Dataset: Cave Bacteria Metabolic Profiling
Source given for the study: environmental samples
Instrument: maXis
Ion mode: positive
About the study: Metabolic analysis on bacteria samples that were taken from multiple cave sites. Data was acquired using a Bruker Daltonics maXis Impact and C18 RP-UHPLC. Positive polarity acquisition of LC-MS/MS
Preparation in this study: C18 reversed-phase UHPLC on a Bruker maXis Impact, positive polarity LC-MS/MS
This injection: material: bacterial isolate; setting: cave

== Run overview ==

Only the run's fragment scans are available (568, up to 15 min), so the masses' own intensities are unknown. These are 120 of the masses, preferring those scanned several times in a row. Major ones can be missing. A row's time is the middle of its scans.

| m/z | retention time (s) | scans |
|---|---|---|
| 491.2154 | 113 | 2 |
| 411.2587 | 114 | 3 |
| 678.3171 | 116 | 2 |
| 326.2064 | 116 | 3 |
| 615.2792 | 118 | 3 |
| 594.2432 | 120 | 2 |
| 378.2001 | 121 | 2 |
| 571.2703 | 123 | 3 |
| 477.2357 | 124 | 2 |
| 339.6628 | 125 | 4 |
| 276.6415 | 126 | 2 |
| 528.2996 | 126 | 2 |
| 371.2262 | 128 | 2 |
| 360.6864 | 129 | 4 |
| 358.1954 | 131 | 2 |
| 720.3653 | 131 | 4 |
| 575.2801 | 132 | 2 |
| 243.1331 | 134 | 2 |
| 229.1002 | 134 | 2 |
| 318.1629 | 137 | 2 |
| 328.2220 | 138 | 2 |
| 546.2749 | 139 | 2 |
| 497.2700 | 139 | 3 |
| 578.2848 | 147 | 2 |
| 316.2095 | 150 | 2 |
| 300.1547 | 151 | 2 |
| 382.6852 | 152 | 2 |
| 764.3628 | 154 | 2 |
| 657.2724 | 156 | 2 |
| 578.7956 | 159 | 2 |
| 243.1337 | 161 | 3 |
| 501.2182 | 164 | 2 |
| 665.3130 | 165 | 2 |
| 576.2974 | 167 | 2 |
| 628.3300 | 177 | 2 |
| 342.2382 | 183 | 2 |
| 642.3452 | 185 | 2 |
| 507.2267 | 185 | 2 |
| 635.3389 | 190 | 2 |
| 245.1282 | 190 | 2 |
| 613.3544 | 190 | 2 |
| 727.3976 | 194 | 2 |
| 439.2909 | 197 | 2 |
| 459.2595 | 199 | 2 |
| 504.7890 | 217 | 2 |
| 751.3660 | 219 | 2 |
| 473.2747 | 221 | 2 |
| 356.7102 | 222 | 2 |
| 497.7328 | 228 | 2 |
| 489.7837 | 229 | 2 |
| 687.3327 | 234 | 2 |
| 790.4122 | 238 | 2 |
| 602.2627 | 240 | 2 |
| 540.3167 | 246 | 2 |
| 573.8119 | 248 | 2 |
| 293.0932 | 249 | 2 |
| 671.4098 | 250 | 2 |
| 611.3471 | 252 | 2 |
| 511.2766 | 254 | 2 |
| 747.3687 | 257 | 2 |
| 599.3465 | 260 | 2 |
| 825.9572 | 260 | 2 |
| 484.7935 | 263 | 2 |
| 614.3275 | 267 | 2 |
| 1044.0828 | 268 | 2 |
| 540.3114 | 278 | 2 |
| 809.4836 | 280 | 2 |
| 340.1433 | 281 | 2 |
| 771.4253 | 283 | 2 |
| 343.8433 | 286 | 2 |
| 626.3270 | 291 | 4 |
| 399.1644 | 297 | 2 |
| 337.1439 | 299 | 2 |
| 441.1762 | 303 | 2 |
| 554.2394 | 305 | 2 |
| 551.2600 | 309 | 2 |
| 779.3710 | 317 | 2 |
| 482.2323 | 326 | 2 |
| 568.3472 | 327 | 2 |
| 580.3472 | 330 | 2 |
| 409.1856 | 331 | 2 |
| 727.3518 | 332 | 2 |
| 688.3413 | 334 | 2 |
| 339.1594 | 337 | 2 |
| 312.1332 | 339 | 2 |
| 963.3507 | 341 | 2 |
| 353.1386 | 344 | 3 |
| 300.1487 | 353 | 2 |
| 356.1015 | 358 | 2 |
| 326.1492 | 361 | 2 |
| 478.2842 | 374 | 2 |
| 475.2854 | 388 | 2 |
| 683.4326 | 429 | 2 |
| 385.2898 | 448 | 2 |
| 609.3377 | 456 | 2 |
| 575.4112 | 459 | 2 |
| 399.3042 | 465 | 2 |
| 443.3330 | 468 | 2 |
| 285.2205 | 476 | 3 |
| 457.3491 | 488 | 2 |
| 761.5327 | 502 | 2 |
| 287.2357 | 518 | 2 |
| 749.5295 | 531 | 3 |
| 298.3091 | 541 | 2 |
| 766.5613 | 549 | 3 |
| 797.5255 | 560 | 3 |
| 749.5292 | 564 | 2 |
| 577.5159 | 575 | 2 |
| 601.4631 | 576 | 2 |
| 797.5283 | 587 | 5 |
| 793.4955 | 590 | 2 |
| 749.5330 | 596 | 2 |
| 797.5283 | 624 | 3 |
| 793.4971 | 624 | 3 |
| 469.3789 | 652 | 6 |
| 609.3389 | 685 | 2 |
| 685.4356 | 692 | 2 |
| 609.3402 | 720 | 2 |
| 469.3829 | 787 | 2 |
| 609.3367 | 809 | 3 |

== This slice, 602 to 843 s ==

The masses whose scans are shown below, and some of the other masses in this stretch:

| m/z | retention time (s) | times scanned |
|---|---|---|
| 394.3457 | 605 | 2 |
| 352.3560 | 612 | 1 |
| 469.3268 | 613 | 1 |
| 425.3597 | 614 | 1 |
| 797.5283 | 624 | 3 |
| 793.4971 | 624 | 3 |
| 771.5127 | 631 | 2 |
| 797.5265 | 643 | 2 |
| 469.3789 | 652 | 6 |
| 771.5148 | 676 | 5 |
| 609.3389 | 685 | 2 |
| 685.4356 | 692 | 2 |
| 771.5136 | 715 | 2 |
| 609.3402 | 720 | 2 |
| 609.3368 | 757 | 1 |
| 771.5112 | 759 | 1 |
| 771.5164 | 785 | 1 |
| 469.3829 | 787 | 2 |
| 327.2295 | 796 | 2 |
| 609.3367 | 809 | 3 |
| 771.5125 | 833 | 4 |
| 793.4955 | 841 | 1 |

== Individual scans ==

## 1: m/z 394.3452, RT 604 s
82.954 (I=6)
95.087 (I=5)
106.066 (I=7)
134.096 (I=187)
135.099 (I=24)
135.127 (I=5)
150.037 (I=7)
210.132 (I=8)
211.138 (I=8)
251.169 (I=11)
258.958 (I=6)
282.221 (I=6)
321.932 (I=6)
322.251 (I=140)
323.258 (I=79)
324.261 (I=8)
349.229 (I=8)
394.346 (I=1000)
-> [M+H]+ of C28H43N; best candidate, uncertain: DODPA, CC(C)(C)CC(C)(C)c1ccc(Nc2ccc(C(C)(C)CC(C)(C)C)cc2)cc1. Confidence 0.69. Class: Benzene and substituted derivatives.
Possible structures for C28H43N [M+H]+ (probability):
DODPA, CC(C)(C)CC(C)(C)c1ccc(Nc2ccc(C(C)(C)CC(C)(C)C)cc2)cc1: 69%
CCCCCC(C)(C)c1ccc(Nc2ccc(C(C)(C)CCCCC)cc2)cc1: 12%
CCC(C)(C)C(C)(C)c1ccc(Nc2ccc(C(C)(C)C(C)(C)CC)cc2)cc1: 4%
other: 15%
Annotated peaks:
134.096: C9H12N+
322.251: C23H32N+ (C5H12 lost)
394.346: precursor

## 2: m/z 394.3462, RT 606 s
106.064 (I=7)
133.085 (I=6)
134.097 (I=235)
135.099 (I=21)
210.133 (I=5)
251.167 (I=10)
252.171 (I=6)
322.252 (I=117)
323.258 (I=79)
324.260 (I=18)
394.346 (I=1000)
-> Likely DODPA, CC(C)(C)CC(C)(C)c1ccc(Nc2ccc(C(C)(C)CC(C)(C)C)cc2)cc1 (C28H43N, [M+H]+). Confidence 0.71. Class: Benzene and substituted derivatives.
Possible structures for C28H43N [M+H]+ (probability):
DODPA, CC(C)(C)CC(C)(C)c1ccc(Nc2ccc(C(C)(C)CC(C)(C)C)cc2)cc1: 71%
CCCCCC(C)(C)c1ccc(Nc2ccc(C(C)(C)CCCCC)cc2)cc1: 12%
CCC(C)(C)C(C)(C)c1ccc(Nc2ccc(C(C)(C)C(C)(C)CC)cc2)cc1: 4%
other: 13%
Annotated peaks:
134.097: C9H12N+
322.252: C23H32N+ (*C(C)(C)c1ccc(Nc2ccc(C(C)(C)CC(C)(C)C)cc2)cc1)
394.346: precursor

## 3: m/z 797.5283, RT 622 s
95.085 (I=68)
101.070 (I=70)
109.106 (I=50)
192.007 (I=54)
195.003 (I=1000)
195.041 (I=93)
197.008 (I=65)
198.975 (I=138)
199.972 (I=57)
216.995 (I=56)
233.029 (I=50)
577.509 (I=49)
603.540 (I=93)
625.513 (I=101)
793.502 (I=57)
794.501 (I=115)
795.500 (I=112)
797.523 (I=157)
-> Likely formula C42H79O10P ([M+Na]+, ion C42H79NaO10P+). Confidence 0.75. Class: Glycerophospholipids.
Annotated peaks:
95.085: C7H11+
195.003: C3H9NaO6P+
198.975: C5H5NaO5P+
603.540: C39H71O4+
797.523: precursor

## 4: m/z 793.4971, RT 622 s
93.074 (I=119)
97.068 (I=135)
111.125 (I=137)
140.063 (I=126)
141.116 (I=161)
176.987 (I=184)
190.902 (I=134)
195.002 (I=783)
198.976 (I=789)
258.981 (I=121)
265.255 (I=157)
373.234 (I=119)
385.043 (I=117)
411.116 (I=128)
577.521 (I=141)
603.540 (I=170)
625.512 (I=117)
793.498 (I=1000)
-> Tentative composition C42H75NaO10P+.
Annotated peaks:
195.002: C3H9NaO6P+
198.976: C5H5NaO5P+
265.255: C18H33O+
603.540: C39H71O4+
793.498: precursor

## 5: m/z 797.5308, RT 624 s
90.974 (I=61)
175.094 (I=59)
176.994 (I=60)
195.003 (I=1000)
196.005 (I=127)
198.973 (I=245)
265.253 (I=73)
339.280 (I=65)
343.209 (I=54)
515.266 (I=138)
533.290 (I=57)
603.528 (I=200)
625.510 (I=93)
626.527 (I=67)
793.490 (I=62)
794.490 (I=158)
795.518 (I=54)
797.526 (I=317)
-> Likely formula C42H79O10P ([M+Na]+, ion C42H79NaO10P+). Confidence 0.88. Class: Glycerophospholipids.
Annotated peaks:
195.003: C3H9NaO6P+
797.526: precursor

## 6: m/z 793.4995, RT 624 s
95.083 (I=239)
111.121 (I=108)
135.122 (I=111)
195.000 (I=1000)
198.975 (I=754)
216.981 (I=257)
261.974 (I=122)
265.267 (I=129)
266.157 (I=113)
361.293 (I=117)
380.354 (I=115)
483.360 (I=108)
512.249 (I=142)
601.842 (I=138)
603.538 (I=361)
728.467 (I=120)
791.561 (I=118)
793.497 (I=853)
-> Tentative composition C42H75NaO10P+.
Annotated peaks:
198.975: C5H5NaO5P+
793.497: precursor

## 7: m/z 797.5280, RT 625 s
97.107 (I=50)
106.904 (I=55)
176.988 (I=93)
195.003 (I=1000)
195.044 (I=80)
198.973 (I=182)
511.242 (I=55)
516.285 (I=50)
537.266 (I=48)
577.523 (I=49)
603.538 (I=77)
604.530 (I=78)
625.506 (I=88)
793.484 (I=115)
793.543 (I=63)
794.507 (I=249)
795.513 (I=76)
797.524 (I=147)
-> Likely formula C42H79O10P ([M+Na]+, ion C42H79NaO10P+). Confidence 0.75. Class: Glycerophospholipids.
Annotated peaks:
511.242: C24H41NaO8P+
797.524: precursor

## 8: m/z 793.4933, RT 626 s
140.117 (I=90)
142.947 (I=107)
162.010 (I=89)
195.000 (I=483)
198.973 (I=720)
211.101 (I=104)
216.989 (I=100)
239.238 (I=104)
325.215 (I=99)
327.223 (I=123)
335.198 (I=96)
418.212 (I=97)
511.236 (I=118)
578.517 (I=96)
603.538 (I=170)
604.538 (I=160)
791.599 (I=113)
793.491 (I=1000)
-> Tentative composition C42H75NaO10P+. This scan alone may not settle the call.

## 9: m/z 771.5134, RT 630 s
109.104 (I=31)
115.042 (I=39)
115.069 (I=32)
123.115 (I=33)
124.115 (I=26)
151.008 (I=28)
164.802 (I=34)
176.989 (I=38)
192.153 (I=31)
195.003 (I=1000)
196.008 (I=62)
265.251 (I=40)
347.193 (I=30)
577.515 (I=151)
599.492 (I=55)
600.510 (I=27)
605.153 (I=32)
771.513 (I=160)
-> Likely formula C40H77O10P ([M+Na]+, ion C40H77NaO10P+). Confidence 0.83. Class: Glycerophospholipids.

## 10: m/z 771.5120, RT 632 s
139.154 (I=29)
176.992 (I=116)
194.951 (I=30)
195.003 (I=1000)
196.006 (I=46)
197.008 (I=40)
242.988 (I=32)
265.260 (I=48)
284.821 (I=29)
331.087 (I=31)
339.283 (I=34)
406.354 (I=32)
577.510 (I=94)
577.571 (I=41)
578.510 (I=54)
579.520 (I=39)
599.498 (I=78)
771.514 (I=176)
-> Likely formula C40H77O10P ([M+Na]+, ion C40H77NaO10P+). Confidence 0.84. Class: Glycerophospholipids.
Annotated peaks:
176.992: C3H7NaO5P+
771.514: precursor

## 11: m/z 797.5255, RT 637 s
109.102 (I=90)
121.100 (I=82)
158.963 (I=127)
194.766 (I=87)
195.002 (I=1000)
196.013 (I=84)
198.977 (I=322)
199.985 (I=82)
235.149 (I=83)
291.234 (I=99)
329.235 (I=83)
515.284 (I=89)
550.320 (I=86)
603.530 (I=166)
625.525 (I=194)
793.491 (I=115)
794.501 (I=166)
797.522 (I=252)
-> Tentative composition C42H79NaO10P+.
Annotated peaks:
109.102: C8H13+
195.002: C3H9NaO6P+
198.977: C5H5NaO5P+
291.234: C19H31O2+
797.522: precursor

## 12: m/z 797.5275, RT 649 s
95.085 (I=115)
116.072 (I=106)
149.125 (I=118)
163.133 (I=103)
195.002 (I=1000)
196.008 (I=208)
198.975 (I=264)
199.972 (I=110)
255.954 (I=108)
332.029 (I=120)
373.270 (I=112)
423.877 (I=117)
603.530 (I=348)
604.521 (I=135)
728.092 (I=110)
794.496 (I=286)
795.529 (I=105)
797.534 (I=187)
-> Likely formula C42H79O10P ([M+Na]+, ion C42H79NaO10P+). Confidence 0.74. Class: Glycerophospholipids. This scan alone may not settle the call.
Annotated peaks:
163.133: C8H19O3+
195.002: C3H9NaO6P+
198.975: C5H5NaO5P+

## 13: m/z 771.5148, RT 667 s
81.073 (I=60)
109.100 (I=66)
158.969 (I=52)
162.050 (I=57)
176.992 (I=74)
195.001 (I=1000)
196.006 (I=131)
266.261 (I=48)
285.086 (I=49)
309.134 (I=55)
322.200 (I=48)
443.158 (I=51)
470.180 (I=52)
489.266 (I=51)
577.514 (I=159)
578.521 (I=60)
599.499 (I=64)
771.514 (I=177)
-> Tentative composition C40H77NaO10P+.
Annotated peaks:
176.992: C3H7NaO5P+
771.514: precursor

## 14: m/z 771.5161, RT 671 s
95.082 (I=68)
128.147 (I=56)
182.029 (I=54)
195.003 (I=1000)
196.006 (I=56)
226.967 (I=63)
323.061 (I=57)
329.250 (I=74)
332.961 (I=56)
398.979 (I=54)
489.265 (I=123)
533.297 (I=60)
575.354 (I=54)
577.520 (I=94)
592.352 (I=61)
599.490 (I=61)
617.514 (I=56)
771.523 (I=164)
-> Likely formula C40H77O10P ([M+Na]+, ion C40H77NaO10P+). Confidence 0.75. Class: Glycerophospholipids.
Annotated peaks:
195.003: C3H9NaO6P+
329.250: C22H33O2+
771.523: precursor

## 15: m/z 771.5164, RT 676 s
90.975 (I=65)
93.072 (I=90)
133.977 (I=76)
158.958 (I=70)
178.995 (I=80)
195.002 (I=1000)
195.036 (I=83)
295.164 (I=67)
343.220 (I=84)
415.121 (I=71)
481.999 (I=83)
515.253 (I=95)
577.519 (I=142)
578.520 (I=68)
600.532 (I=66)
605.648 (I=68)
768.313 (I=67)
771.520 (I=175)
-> Likely formula C40H77O10P ([M+Na]+, ion C40H77NaO10P+). Confidence 0.75. Class: Glycerophospholipids.
Annotated peaks:
195.002: C3H9NaO6P+
771.520: precursor

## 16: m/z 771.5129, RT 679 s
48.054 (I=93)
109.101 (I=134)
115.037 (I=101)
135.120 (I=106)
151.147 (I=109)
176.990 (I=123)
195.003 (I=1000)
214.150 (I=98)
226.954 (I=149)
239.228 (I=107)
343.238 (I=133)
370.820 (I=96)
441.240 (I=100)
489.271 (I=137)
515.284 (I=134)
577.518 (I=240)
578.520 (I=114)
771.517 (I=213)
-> Likely formula C40H77O10P ([M+Na]+, ion C40H77NaO10P+). Confidence 0.72. Class: Glycerophospholipids.
Annotated peaks:
109.101: C8H13+
226.954: C2H5NaO9P+
441.240: C21H39NaO6P+
771.517: precursor

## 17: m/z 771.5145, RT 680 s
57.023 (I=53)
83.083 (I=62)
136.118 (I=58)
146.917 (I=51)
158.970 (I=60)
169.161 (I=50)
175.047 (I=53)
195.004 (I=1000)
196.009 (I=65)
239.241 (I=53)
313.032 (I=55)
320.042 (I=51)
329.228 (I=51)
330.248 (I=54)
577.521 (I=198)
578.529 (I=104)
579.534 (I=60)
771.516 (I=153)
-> Likely formula C40H77O10P ([M+Na]+, ion C40H77NaO10P+). Confidence 0.78. Class: Glycerophospholipids.

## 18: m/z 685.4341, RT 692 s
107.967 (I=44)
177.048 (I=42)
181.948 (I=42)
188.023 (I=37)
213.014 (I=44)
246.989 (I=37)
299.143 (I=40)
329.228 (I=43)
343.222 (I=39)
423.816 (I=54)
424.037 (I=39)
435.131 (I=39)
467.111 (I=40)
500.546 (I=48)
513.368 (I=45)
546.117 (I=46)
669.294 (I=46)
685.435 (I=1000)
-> Tentative composition C42H63NaO4P+. This ion alone may not settle the call.

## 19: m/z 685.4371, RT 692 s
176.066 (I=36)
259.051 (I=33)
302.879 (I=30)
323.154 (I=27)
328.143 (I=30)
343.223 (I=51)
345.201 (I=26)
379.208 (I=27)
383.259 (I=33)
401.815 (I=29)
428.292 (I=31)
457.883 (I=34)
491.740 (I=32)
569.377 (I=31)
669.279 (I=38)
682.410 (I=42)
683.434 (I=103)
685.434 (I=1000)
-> Tentative composition C42H63NaO4P+. This ion alone may not settle the call.

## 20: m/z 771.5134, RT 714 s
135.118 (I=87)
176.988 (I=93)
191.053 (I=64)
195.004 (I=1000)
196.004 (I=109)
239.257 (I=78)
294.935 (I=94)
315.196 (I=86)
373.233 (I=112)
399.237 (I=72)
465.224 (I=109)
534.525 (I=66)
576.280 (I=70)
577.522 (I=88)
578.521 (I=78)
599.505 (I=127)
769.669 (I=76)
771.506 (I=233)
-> Tentative composition C40H77NaO10P+.
Annotated peaks:
135.118: C10H15+
191.053: C5H12NaO6+
771.506: precursor

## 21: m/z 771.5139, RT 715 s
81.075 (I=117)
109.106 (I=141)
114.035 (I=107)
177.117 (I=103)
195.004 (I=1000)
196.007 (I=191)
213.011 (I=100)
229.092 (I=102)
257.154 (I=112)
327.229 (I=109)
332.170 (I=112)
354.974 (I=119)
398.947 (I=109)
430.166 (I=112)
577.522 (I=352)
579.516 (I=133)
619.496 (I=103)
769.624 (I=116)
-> Tentative composition C40H77NaO10P+.

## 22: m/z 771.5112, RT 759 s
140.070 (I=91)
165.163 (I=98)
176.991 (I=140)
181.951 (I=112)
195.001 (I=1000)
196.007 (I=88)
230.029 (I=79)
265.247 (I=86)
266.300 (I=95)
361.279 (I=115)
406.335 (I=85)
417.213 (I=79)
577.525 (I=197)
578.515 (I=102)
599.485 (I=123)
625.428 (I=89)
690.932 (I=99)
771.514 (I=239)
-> Tentative composition C40H77NaO10P+.
Annotated peaks:
577.525: C37H69O4+
771.514: precursor

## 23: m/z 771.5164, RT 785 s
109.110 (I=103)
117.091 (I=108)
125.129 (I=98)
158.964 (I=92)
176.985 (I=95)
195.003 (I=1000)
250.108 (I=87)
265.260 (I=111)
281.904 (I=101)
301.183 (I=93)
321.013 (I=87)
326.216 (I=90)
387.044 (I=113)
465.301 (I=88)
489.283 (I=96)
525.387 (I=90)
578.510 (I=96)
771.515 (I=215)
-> Tentative composition C40H77NaO10P+.
Annotated peaks:
117.091: C6H13O2+
301.183: C19H25O3+
489.283: C21H46O10P+
525.387: C27H58O7P+
771.515: precursor

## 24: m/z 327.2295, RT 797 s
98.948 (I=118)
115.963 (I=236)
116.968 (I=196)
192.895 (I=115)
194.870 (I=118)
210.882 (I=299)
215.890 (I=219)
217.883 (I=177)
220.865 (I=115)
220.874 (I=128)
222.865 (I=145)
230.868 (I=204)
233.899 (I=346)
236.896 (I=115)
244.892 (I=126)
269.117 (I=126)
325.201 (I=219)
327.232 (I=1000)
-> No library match. No confident formula.

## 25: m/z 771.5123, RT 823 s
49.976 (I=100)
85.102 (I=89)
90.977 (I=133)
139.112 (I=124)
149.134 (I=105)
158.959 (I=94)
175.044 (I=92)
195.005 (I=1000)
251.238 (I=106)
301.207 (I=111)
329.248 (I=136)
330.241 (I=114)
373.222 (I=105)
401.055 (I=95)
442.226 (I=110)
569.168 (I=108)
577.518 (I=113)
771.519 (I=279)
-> Likely formula C40H77O10P ([M+Na]+, ion C40H77NaO10P+). Confidence 0.74. Class: Glycerophospholipids. This scan alone may not settle the call.
Annotated peaks:
85.102: C6H13+
139.112: C9H15O+
149.134: C11H17+
251.238: C17H31O+
771.519: precursor

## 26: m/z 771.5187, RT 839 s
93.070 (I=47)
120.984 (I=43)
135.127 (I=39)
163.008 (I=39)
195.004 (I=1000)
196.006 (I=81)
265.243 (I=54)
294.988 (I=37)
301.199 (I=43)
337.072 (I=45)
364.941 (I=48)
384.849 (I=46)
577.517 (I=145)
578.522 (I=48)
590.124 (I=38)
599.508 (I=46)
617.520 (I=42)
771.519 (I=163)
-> Tentative composition C40H77NaO10P+. Confidence 0.58. Class: Glycerophospholipids.
Annotated peaks:
93.070: C7H9+
771.519: precursor

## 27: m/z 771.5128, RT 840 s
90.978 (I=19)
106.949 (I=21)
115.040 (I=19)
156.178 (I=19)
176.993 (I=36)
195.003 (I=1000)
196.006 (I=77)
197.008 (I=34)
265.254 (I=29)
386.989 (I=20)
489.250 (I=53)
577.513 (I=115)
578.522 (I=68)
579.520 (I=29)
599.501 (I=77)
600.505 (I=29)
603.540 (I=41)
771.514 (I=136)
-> Likely formula C40H77O10P ([M+Na]+, ion C40H77NaO10P+). Confidence 0.85. Class: Glycerophospholipids.
Annotated peaks:
195.003: C3H9NaO6P+
771.514: precursor

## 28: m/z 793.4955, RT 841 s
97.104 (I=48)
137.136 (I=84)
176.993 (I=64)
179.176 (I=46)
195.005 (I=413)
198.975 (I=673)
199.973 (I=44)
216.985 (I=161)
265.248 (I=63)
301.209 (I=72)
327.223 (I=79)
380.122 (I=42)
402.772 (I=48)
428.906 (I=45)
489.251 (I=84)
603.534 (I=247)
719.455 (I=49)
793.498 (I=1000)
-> Tentative composition C42H75NaO10P+.
Annotated peaks:
216.985: C5H7NaO6P+
265.248: C16H34NaO+
719.455: C39H69NaO8P+ (C3H6O2 lost)
793.498: precursor

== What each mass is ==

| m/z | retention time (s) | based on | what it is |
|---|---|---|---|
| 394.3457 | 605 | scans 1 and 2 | likely DODPA, C28H43N [M+H]+, usually a lab contaminant |
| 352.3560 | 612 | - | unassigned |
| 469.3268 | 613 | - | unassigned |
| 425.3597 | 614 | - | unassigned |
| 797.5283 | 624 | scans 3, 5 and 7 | probably C42H79O10P [M+Na]+ |
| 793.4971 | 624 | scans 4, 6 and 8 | tentatively C42H75NaO10P+ |
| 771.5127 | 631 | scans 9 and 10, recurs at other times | probably C40H77O10P [M+Na]+ (perhaps background, or a peak's tail) |
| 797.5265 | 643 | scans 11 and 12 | probably C42H79O10P [M+Na]+ |
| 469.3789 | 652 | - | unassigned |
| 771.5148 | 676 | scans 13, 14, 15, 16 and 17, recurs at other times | probably C40H77O10P [M+Na]+ (perhaps background, or a peak's tail) |
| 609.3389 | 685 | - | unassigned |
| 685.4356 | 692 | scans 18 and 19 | tentatively C42H63NaO4P+ |
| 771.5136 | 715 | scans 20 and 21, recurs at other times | tentatively C40H77NaO10P+ (perhaps background, or a peak's tail) |
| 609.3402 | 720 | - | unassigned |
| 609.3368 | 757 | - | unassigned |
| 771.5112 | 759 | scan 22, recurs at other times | tentatively C40H77NaO10P+ (perhaps background, or a peak's tail) |
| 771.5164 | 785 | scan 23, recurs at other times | tentatively C40H77NaO10P+ (perhaps background, or a peak's tail) |
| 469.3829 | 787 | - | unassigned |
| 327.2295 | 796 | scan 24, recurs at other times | unassigned (perhaps background, or a peak's tail) |
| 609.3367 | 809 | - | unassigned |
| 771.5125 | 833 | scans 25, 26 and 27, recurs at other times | probably C40H77O10P [M+Na]+ (perhaps background, or a peak's tail) |
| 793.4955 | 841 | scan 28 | tentatively C42H75NaO10P+ |